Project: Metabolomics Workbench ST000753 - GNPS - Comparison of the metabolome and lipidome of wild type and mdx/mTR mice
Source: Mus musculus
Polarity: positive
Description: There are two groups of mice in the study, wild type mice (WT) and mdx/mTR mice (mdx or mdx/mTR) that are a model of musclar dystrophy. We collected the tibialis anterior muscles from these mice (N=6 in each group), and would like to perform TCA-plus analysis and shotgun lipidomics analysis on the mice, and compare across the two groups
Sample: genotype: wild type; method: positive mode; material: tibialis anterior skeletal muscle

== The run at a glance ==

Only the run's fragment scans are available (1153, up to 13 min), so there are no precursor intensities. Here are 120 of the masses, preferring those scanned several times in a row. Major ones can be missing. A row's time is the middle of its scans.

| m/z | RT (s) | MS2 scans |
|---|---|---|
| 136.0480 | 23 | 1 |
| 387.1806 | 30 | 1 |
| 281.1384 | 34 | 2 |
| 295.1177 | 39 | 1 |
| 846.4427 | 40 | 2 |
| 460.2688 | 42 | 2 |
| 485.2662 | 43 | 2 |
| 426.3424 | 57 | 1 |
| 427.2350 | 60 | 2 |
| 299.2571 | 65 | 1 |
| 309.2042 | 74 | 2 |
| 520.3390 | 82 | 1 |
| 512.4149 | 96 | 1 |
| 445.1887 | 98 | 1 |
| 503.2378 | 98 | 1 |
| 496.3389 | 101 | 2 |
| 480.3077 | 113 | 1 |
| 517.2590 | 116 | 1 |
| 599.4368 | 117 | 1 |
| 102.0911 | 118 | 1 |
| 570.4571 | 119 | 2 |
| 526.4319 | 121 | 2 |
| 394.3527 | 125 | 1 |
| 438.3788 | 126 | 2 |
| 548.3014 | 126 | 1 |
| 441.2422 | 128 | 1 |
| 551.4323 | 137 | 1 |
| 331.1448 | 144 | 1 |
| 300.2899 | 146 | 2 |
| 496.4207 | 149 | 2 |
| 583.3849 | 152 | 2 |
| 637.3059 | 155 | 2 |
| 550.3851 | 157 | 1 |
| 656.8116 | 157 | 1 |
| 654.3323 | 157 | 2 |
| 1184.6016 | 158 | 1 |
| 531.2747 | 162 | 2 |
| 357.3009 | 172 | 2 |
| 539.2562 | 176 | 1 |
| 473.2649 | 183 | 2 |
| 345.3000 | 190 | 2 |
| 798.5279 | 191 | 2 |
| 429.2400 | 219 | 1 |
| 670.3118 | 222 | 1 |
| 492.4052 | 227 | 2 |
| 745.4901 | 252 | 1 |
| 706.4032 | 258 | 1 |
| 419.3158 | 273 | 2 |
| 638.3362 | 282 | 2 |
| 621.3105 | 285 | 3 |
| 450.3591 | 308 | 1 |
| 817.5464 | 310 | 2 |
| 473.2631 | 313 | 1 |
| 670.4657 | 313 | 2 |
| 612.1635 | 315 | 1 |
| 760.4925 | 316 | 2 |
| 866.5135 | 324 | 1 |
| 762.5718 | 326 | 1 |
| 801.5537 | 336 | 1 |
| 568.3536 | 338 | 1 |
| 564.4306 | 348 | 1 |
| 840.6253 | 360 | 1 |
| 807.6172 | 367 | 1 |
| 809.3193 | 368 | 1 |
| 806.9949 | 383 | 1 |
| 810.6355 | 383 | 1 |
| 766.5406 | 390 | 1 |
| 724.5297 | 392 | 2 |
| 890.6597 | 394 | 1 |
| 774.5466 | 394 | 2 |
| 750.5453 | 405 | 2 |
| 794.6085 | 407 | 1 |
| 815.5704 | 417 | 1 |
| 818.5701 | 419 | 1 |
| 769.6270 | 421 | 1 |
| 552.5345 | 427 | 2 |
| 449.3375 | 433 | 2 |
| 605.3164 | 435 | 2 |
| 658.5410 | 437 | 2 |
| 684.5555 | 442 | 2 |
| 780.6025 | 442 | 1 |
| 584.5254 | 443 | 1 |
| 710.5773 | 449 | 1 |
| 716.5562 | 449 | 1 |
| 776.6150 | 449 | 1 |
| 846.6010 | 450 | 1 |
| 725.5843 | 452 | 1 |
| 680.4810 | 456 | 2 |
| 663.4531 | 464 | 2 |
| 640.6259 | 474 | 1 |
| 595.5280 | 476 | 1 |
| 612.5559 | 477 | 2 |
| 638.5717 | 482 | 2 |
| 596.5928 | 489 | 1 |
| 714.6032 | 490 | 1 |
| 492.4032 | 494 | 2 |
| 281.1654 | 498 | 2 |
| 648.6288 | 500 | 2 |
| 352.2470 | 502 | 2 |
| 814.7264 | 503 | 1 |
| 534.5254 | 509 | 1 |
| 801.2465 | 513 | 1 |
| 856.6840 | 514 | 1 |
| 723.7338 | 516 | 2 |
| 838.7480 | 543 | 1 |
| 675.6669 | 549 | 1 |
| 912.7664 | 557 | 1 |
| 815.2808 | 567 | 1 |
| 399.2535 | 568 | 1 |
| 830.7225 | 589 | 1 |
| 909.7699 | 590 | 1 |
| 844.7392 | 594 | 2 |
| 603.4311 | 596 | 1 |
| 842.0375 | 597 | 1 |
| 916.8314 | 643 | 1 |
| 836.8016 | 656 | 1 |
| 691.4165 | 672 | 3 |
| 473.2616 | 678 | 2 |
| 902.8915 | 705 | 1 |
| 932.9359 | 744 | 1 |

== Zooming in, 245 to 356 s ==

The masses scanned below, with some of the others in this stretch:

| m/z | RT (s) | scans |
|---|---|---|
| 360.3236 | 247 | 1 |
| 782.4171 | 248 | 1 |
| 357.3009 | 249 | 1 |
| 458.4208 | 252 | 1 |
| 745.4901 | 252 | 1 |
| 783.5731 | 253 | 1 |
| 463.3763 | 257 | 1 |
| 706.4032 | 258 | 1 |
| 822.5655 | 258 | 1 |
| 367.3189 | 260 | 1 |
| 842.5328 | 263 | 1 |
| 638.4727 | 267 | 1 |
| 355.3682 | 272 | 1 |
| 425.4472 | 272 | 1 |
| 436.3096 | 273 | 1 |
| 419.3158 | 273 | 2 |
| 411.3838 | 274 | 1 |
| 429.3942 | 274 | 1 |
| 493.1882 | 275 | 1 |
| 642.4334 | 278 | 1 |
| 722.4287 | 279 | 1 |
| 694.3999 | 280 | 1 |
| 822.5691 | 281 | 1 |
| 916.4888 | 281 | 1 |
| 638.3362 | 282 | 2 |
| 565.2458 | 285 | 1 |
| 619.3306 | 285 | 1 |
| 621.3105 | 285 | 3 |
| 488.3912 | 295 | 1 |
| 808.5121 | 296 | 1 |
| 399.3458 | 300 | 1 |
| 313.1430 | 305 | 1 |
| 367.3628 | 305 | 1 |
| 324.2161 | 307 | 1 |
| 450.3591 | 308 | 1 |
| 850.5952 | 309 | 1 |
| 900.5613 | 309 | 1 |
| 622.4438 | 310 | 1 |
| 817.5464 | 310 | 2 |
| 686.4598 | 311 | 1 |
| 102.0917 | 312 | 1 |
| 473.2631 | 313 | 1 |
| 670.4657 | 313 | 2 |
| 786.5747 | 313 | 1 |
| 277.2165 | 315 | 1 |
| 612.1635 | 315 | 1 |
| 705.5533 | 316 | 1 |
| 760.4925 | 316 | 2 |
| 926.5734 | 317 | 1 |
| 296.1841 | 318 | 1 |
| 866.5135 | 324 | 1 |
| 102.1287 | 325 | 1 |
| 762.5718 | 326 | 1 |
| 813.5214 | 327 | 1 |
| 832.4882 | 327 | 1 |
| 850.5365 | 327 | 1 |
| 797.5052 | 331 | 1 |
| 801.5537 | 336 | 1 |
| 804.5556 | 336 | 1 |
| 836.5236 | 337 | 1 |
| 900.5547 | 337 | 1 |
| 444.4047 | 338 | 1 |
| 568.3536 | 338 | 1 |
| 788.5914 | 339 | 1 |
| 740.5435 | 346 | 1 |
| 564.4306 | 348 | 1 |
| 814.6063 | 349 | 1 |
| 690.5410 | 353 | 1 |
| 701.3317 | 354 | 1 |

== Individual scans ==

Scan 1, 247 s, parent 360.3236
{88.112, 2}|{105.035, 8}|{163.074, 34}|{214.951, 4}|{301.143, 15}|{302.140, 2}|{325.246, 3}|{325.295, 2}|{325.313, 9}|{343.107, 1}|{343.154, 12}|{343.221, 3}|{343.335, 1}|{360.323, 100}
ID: Best ion formula, uncertain: C22H43NNaO+. Another ion of the same compound would help confirm this.

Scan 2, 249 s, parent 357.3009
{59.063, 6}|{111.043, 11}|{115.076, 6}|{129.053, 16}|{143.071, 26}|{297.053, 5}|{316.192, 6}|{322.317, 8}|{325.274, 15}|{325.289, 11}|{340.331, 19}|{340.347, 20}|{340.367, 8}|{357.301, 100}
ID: Best ion formula, uncertain: C21H41O4+.

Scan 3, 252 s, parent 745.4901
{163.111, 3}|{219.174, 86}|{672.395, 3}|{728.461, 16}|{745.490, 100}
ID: Tentatively CC(C)(C)c1cc(Cn2c(=O)n(Cc3cc(C(C)(C)C)c(O)c(C(C)(C)C)c3)c(=O)n(Cc3cc(C(C)(C)C)c(O)c(C(C)(C)C)c3)c2=O)ccc1O (C44H61N3O6, [M+NH4]+). Likely class: Benzene and substituted derivatives.
Possible structures for C44H61N3O6 [M+NH4]+ (probability): CC(C)(C)c1cc(Cn2c(=O)n(Cc3cc(C(C)(C)C)c(O)c(C(C)(C)C)c3)c(=O)n(Cc3cc(C(C)(C)C)c(O)c(C(C)(C)C)c3)c2=O)ccc1O 0.67; not listed 0.33
Peak formulas, by exact mass: 219.174: C15H23O+; 728.461: C44H62N3O6+ (loss of NH3); 745.490: C44H65N4O6+ (precursor)

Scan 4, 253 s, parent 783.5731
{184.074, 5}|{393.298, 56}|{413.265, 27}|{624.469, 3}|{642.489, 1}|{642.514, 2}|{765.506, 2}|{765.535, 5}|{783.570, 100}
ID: Likely formula C46H80O8 ([M+Na]+, ion C46H80NaO8+).
Peak formulas, by exact mass: 413.265: C24H38NaO4+; 783.570: C46H80NaO8+ (precursor)

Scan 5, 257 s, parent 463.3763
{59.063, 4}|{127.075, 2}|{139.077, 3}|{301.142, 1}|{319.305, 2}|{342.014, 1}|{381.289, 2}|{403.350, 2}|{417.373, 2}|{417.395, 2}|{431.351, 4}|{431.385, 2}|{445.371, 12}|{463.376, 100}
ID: Best ion formula, uncertain: C27H52NaO4+. Another ion of the same compound would help confirm this.

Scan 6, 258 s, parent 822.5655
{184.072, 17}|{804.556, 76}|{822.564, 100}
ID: Likely formula C46H80NO9P ([M+H]+, ion C46H81NO9P+). Likely class: Glycerophospholipids.
Peak formulas, by exact mass: 184.072: C5H15NO4P+; 804.556: C46H79NO8P+ (loss of H2O); 822.564: C46H81NO9P+ (precursor)

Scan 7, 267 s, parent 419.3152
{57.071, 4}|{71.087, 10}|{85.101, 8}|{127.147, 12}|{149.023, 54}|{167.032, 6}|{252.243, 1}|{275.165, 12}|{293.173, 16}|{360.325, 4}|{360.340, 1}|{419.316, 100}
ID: [M+H]+ of C26H42O4; probably Diisononyl phthalate, CC(C)CCCCCCOC(=O)c1ccccc1C(=O)OCCCCCCC(C)C or a near isomer. Likely class: Benzene and substituted derivatives.
Peak formulas, by exact mass: 85.101: C6H13+; 127.147: C9H19+; 149.023: C8H5O3+; 275.165: C17H23O3+ (loss of C9H20O); 293.173: C17H25O4+ (loss of C9H18); 419.316: C26H43O4+ (precursor)

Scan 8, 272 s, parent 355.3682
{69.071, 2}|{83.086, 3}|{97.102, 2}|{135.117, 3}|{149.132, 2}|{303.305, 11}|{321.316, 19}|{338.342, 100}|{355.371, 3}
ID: Best ion formula, uncertain: C22H47N2O+.
Peak formulas, by exact mass: 338.342: C22H44NO+ (loss of NH3); 355.371: C22H47N2O+ (precursor)

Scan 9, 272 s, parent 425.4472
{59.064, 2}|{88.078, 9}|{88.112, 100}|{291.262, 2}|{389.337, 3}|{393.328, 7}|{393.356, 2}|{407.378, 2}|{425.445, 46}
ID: Low-mass fragments fit 88.112 C5H14N+. Tentative formulas, best first: C27H57N2O+ 0.33.

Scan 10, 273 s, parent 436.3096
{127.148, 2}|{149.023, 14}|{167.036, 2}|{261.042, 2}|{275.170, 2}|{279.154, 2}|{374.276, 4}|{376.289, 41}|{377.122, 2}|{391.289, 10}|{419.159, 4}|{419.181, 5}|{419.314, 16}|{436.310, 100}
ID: Precursor loses CH3NO to 391.289, C2H4O2 to 376.289.

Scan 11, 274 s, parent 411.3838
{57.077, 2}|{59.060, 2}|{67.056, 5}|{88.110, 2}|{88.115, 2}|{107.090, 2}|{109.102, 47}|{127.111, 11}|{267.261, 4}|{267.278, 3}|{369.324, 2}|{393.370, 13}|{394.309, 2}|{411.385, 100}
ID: Ion formula C26H51O3+; adduct and structure open. Likely class: Fatty Acyls. A better scan would help confirm this.
Peak formulas, by exact mass: 109.102: C8H13+; 127.111: C8H15O+; 411.385: C26H51O3+ (precursor)

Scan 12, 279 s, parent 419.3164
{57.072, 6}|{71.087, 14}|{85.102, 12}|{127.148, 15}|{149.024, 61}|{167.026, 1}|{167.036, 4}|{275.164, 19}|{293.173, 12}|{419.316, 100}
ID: [M+H]+ of C26H42O4; probably Diisononyl phthalate, CC(C)CCCCCCOC(=O)c1ccccc1C(=O)OCCCCCCC(C)C or a near isomer. Likely class: Benzene and substituted derivatives.
Peak formulas, by exact mass: 127.148: C9H19+; 149.024: C8H5O3+; 275.164: C17H23O3+ (loss of C9H20O); 293.173: C17H25O4+ (loss of C9H18); 419.316: C26H43O4+ (precursor)

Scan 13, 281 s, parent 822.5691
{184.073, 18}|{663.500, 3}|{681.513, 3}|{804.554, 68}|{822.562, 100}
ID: Likely formula C46H80NO9P ([M+H]+, ion C46H81NO9P+). Likely class: Glycerophospholipids.
Peak formulas, by exact mass: 184.073: C5H15NO4P+; 681.513: C43H69O6+; 804.554: C46H79NO8P+ (loss of H2O); 822.562: C46H81NO9P+ (precursor)

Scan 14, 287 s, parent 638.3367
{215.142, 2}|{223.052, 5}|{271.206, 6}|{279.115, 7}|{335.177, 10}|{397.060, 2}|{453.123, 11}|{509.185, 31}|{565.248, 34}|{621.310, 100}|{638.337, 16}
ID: Best ion formula, uncertain: C33H54NO7P2+.
Possible structures for C33H50O7P2 [M+NH4]+ (probability): CC(C)(C)c1ccc(OP2OCC3(CO2)COP(=O)(Oc2ccc(C(C)(C)C)cc2C(C)(C)C)OC3)c(C(C)(C)C)c1 0.39; not listed 0.61
Peak formulas, by exact mass: 223.052: C11H12O3P+; 271.206: C19H27O+; 279.115: C15H20O3P+; 453.123: C21H27O7P2+ (loss of C12H27N); 509.185: C25H35O7P2+ (loss of C8H19N); 565.248: C29H43O7P2+ (loss of C4H11N); 621.310: C33H51O7P2+ (loss of NH3); 638.337: C33H54NO7P2+ (precursor)

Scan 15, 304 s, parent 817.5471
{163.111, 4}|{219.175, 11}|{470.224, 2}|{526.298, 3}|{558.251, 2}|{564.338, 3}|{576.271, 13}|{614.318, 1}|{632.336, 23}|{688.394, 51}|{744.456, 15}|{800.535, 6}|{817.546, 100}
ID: Best ion formula, uncertain: C48H73N4O7+. A better scan would help confirm this.
Peak formulas, by exact mass: 163.111: C11H15O+; 219.175: C15H23O+; 526.298: C34H40NO4+; 576.271: C32H38N3O7+; 632.336: C36H46N3O7+ (loss of C12H27N); 688.394: C40H54N3O7+ (loss of C8H19N); 744.456: C44H62N3O7+ (loss of C4H11N); 817.546: C48H73N4O7+ (precursor)

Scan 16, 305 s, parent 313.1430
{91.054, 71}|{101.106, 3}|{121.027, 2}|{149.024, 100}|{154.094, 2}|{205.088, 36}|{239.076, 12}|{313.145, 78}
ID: [M+H]+ of C19H20O4; probably Benzyl butyl phthalate, CCCCOC(=O)c1ccccc1C(=O)OCc1ccccc1 or a near isomer. Likely class: Benzene and substituted derivatives.
Possible structures for C19H20O4 [M+H]+ (probability): Benzyl butyl phthalate, CCCCOC(=O)c1ccccc1C(=O)OCc1ccccc1 0.45; not listed 0.55
Peak formulas, by exact mass: 91.054: C7H7+; 149.024: C8H5O3+ (loss of C11H16O); 313.145: C19H21O4+ (precursor)

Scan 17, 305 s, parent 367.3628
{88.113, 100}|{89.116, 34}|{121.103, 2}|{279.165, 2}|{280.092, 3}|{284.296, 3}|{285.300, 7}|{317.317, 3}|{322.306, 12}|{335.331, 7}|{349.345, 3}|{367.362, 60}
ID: Precursor loses C2H7N to 322.306. Low-mass fragments fit 88.113 C5H14N+.

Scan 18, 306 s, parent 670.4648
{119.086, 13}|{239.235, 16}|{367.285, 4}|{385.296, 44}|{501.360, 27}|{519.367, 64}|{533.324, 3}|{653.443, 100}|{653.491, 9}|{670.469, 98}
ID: Best ion formula, uncertain: C40H64NO7+.
Peak formulas, by exact mass: 119.086: C9H11+; 367.285: C22H39O4+; 385.296: C22H41O5+; 501.360: C31H49O5+ (loss of C9H15NO2); 519.367: C31H51O6+ (loss of C9H13NO); 653.443: C40H61O7+ (loss of NH3); 670.469: C40H64NO7+ (precursor)

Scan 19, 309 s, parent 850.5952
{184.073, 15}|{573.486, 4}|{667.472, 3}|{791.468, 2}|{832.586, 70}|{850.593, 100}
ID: Probably PC 40:6;O, C48H84NO9P, as [M+H]+.
Peak formulas, by exact mass: 184.073: C5H15NO4P+; 573.486: C37H65O4+; 667.472: C38H68O7P+ (loss of C10H17NO2); 832.586: C48H83NO8P+ (loss of H2O); 850.593: C48H85NO9P+ (precursor)

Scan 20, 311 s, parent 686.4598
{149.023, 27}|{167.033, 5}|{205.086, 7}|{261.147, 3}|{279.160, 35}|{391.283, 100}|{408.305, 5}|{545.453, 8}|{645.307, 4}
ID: Best ion formula, uncertain: C40H64NO8+. Another ion of the same compound would help confirm this.
Peak formulas, by exact mass: 149.023: C8H5O3+; 205.086: C12H13O3+; 279.160: C16H23O4+; 391.283: C24H39O4+; 545.453: C35H61O4+ (loss of C5H3NO4)

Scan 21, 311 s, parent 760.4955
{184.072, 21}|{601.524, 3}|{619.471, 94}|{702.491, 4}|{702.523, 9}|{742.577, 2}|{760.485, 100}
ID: Best ion formula, uncertain: C43H71NO8P+. Likely class: Glycerophospholipids.
Peak formulas, by exact mass: 184.072: C5H15NO4P+; 619.471: C41H63O4+ (loss of C2H8NO4P); 760.485: C43H71NO8P+ (precursor)

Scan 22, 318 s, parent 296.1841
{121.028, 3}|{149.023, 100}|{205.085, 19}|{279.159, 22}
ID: [M+NH4]+ of C16H22O4; probably Dibutyl phthalate, CCCCOC(=O)c1ccccc1C(=O)OCCCC or a near isomer. Likely class: Benzene and substituted derivatives.
Possible structures for C16H22O4 [M+NH4]+ (probability): Dibutyl phthalate, CCCCOC(=O)c1ccccc1C(=O)OCCCC 0.45; Diisobutyl phthalate, CC(C)COC(=O)c1ccccc1C(=O)OCC(C)C 0.03; not listed 0.52
Peak formulas, by exact mass: 149.023: C8H5O3+; 279.159: C16H23O4+ (loss of NH3)

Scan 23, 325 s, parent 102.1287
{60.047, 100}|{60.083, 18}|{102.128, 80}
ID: Best ion formula, uncertain: C6H16N+.

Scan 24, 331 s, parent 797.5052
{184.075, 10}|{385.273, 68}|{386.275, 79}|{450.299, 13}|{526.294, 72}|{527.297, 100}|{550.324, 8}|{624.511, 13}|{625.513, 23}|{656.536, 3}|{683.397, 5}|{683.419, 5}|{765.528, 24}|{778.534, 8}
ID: A weak lead: PS 36:6, C42H70NO10P, [M+NH4]+.
Peak formulas, by exact mass: 184.075: C12H10NO+; 450.299: C22H45NO6P+; 526.294: C27H45NO7P+; 624.511: C37H71NO4P+ (loss of C5H3NO6); 683.419: C39H60N2O6P+

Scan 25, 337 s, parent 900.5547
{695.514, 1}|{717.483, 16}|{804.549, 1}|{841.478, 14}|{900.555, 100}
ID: Probably PC 44:12, C52H80NO8P, as [M+Na]+.
Peak formulas, by exact mass: 841.478: C49H71NaO8P+ (loss of C3H9N); 900.555: C52H80NNaO8P+ (precursor)

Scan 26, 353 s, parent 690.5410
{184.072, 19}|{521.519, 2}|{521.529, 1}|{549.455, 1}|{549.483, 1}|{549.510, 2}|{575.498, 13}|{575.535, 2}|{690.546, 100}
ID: Level 3: PC O-30:1 | C38H76NO7P | [M+H]+. Sum composition; the individual chains are not resolved.
Peak formulas, by exact mass: 184.072: C5H15NO4P+; 521.529: C35H69O2+ (loss of C3H8NO5P); 690.546: C38H77NO7P+ (precursor)

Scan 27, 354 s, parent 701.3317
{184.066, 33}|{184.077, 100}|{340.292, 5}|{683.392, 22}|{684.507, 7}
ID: Tentative formulas, best first: C40H44F3N4O4+ 0.57; C43H43F2N4O3+ 0.37. The first would be C40H43F3N4O4 as [M+H]+.

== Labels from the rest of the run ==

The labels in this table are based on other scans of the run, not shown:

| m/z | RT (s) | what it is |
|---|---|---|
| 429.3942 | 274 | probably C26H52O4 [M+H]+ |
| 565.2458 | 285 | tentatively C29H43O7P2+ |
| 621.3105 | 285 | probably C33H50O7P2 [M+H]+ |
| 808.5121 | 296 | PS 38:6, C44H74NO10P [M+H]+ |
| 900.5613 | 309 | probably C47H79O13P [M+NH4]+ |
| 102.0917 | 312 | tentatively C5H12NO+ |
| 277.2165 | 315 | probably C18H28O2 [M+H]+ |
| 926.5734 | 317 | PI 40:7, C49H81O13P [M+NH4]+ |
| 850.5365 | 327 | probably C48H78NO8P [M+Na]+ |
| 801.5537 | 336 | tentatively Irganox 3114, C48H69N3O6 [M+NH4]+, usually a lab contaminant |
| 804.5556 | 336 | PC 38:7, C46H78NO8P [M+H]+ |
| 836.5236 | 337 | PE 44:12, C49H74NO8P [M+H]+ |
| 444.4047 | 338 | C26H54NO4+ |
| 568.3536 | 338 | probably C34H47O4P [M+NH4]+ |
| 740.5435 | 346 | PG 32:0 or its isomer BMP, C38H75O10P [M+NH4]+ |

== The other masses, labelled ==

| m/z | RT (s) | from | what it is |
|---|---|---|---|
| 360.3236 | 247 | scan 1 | tentatively C22H43NNaO+ |
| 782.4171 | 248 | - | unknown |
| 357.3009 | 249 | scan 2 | tentatively C21H41O4+ |
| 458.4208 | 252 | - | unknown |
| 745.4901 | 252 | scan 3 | tentatively CC(C)(C)c1cc(Cn2c(=O)n(Cc3cc(C(C)(C)C)c(O)c(C(C)(C)C)c3)c(=O)n(Cc3cc(C(C)(C)C)c(O)c(C(C)(C)C)c3)c2=O)ccc1O, C44H61N3O6 [M+NH4]+, usually a lab contaminant |
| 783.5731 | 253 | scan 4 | probably C46H80O8 [M+Na]+ |
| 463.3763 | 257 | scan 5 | tentatively C27H52NaO4+ |
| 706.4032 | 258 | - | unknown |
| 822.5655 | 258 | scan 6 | probably C46H80NO9P [M+H]+ |
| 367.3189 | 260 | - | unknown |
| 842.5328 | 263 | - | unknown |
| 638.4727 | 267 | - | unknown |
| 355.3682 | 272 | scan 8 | tentatively C22H47N2O+ |
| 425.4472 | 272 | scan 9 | unknown |
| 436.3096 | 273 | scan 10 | unknown |
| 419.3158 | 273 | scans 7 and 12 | likely Diisononyl phthalate or an isomer, C26H42O4 [M+H]+, usually a lab contaminant |
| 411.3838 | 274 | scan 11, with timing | probably [M+H-H2O]+ of the molecule that gives 429.3942 (C26H52O4) |
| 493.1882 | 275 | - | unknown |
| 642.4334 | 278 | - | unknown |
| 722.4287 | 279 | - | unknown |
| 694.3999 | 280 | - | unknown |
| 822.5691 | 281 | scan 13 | probably C46H80NO9P [M+H]+ |
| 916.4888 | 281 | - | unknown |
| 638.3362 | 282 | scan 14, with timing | probably [M+NH4]+ of the molecule that gives 621.3105 (C33H50O7P2) |
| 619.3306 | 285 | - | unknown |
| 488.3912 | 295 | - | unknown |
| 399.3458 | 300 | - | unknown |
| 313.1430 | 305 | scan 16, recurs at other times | likely Benzyl butyl phthalate or an isomer, C19H20O4 [M+H]+, usually a lab contaminant (perhaps background, or a peak's tail) |
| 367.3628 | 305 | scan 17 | unknown |
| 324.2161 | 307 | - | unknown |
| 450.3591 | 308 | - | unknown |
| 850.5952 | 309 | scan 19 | likely PC 40:6;O, C48H84NO9P [M+H]+ |
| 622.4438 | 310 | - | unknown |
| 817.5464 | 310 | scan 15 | tentatively C48H73N4O7+ |
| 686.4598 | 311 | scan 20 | tentatively C40H64NO8+ |
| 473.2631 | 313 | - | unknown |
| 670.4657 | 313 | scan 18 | tentatively C40H64NO7+ |
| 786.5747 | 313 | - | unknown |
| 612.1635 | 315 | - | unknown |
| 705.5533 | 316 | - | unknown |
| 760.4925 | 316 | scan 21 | tentatively C43H71NO8P+ |
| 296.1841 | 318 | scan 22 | likely Dibutyl phthalate or an isomer, C16H22O4 [M+NH4]+, usually a lab contaminant |
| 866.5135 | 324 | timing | probably [M+K]+ of the molecule that gives 850.5365 (C48H78NO8P) |
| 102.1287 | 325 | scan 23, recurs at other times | tentatively C6H16N+ (perhaps background, or a peak's tail) |
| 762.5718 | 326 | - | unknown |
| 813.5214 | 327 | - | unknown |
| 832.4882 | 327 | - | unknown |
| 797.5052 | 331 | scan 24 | tentatively PS 36:6, C42H70NO10P [M+NH4]+ |
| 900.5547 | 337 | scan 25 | likely PC 44:12, C52H80NO8P [M+Na]+ |
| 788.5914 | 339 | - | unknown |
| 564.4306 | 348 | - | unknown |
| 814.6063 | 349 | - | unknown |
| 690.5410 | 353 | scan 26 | PC O-30:1, C38H76NO7P [M+H]+ |
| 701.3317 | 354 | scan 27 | unknown |

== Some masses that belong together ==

- At 274 s, 2 masses probably come from one molecule, C26H52O4: 429.3942 [M+H]+ and 411.3838 [M+H-H2O]+.
- At 285 s, 2 masses probably come from one molecule, C33H50O7P2: 621.3105 [M+H]+ and 638.3362 [M+NH4]+.
- At 327 s, 2 masses probably come from one molecule, C48H78NO8P: 850.5365 [M+Na]+ and 866.5135 [M+K]+.